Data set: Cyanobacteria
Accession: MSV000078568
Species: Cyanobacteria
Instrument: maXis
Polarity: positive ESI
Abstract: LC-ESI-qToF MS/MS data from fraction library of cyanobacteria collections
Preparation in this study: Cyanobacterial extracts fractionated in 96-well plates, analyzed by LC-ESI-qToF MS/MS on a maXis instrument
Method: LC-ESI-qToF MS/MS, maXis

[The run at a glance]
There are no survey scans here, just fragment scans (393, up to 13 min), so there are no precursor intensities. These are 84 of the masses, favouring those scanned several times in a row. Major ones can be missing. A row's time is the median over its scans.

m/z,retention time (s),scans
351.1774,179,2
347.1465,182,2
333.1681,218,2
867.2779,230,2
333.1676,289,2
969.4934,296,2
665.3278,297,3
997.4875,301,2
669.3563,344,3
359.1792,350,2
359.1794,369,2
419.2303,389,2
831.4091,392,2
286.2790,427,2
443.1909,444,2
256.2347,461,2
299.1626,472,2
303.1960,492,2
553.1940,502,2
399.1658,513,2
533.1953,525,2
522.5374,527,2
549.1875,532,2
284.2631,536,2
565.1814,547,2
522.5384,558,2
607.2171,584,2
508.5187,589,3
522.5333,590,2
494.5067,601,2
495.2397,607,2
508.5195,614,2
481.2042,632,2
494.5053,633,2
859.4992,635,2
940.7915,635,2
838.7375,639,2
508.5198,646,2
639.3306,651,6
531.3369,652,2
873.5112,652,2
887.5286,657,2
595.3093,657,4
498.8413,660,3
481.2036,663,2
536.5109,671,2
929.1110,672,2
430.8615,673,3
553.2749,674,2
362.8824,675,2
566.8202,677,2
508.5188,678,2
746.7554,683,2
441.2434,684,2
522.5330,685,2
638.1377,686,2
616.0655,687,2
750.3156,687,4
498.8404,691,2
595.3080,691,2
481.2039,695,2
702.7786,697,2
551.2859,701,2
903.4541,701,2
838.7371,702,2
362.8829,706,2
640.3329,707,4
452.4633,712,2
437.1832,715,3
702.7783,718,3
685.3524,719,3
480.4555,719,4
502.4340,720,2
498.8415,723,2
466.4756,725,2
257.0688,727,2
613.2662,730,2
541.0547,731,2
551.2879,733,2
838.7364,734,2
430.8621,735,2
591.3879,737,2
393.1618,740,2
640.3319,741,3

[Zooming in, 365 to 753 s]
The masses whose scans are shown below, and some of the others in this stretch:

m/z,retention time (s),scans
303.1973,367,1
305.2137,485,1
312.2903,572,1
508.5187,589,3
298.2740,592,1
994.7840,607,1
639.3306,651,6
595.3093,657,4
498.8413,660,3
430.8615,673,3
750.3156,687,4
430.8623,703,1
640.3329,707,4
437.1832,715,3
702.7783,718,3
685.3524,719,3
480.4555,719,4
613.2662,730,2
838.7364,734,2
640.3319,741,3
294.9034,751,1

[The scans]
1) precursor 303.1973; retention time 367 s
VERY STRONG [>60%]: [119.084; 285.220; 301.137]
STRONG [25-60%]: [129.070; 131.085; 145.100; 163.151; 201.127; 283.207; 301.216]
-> Best ion formula, uncertain: C19H27O3+.

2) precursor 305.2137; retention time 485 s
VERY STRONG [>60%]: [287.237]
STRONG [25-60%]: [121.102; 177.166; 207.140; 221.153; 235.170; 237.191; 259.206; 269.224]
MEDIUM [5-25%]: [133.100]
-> Best ion formula, uncertain: C19H29O3+.
Peaks:
  121.102 = C9H13+
  133.100 = C10H13+
  207.140 = C13H19O2+ loss of C6H10O
  221.153 = C14H21O2+ loss of C5H8O
  235.170 = C15H23O2+ loss of C4H6O
  259.206 = C18H27O+ loss of CH2O2

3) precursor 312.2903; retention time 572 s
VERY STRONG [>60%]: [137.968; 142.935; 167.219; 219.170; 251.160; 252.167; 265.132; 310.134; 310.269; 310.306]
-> Best ion formula, uncertain: C19H38NO2+.

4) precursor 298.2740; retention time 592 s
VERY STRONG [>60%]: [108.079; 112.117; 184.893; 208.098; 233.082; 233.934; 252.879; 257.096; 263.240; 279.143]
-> Best ion formula, uncertain: C18H36NO2+.

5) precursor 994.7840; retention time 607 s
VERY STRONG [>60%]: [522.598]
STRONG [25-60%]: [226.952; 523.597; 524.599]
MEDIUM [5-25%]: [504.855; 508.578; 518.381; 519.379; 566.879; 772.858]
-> Best ion formula, uncertain: C65H104NO6+. Some main peaks are unassigned, so the spectrum may be mixed.

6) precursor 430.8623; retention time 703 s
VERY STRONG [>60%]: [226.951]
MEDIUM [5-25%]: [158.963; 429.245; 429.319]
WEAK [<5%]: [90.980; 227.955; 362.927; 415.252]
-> Reads as inorganic or metal-containing ion.

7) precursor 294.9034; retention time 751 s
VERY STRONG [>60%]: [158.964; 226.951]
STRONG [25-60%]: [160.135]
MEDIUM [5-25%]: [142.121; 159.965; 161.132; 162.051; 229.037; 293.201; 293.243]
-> Reads as inorganic or metal-containing ion.

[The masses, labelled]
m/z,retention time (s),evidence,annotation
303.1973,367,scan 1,tentatively C19H27O3+
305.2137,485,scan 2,tentatively C19H29O3+
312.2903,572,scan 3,tentatively C19H38NO2+
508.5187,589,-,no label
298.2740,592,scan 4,tentatively C18H36NO2+
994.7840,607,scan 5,tentatively C65H104NO6+ (the spectrum may be mixed)
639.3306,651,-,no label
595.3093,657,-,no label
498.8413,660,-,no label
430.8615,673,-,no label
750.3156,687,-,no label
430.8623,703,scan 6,probably an inorganic or metal-containing ion
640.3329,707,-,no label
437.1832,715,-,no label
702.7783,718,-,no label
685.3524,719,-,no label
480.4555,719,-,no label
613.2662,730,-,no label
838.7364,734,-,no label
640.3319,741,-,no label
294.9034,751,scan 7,probably an inorganic or metal-containing ion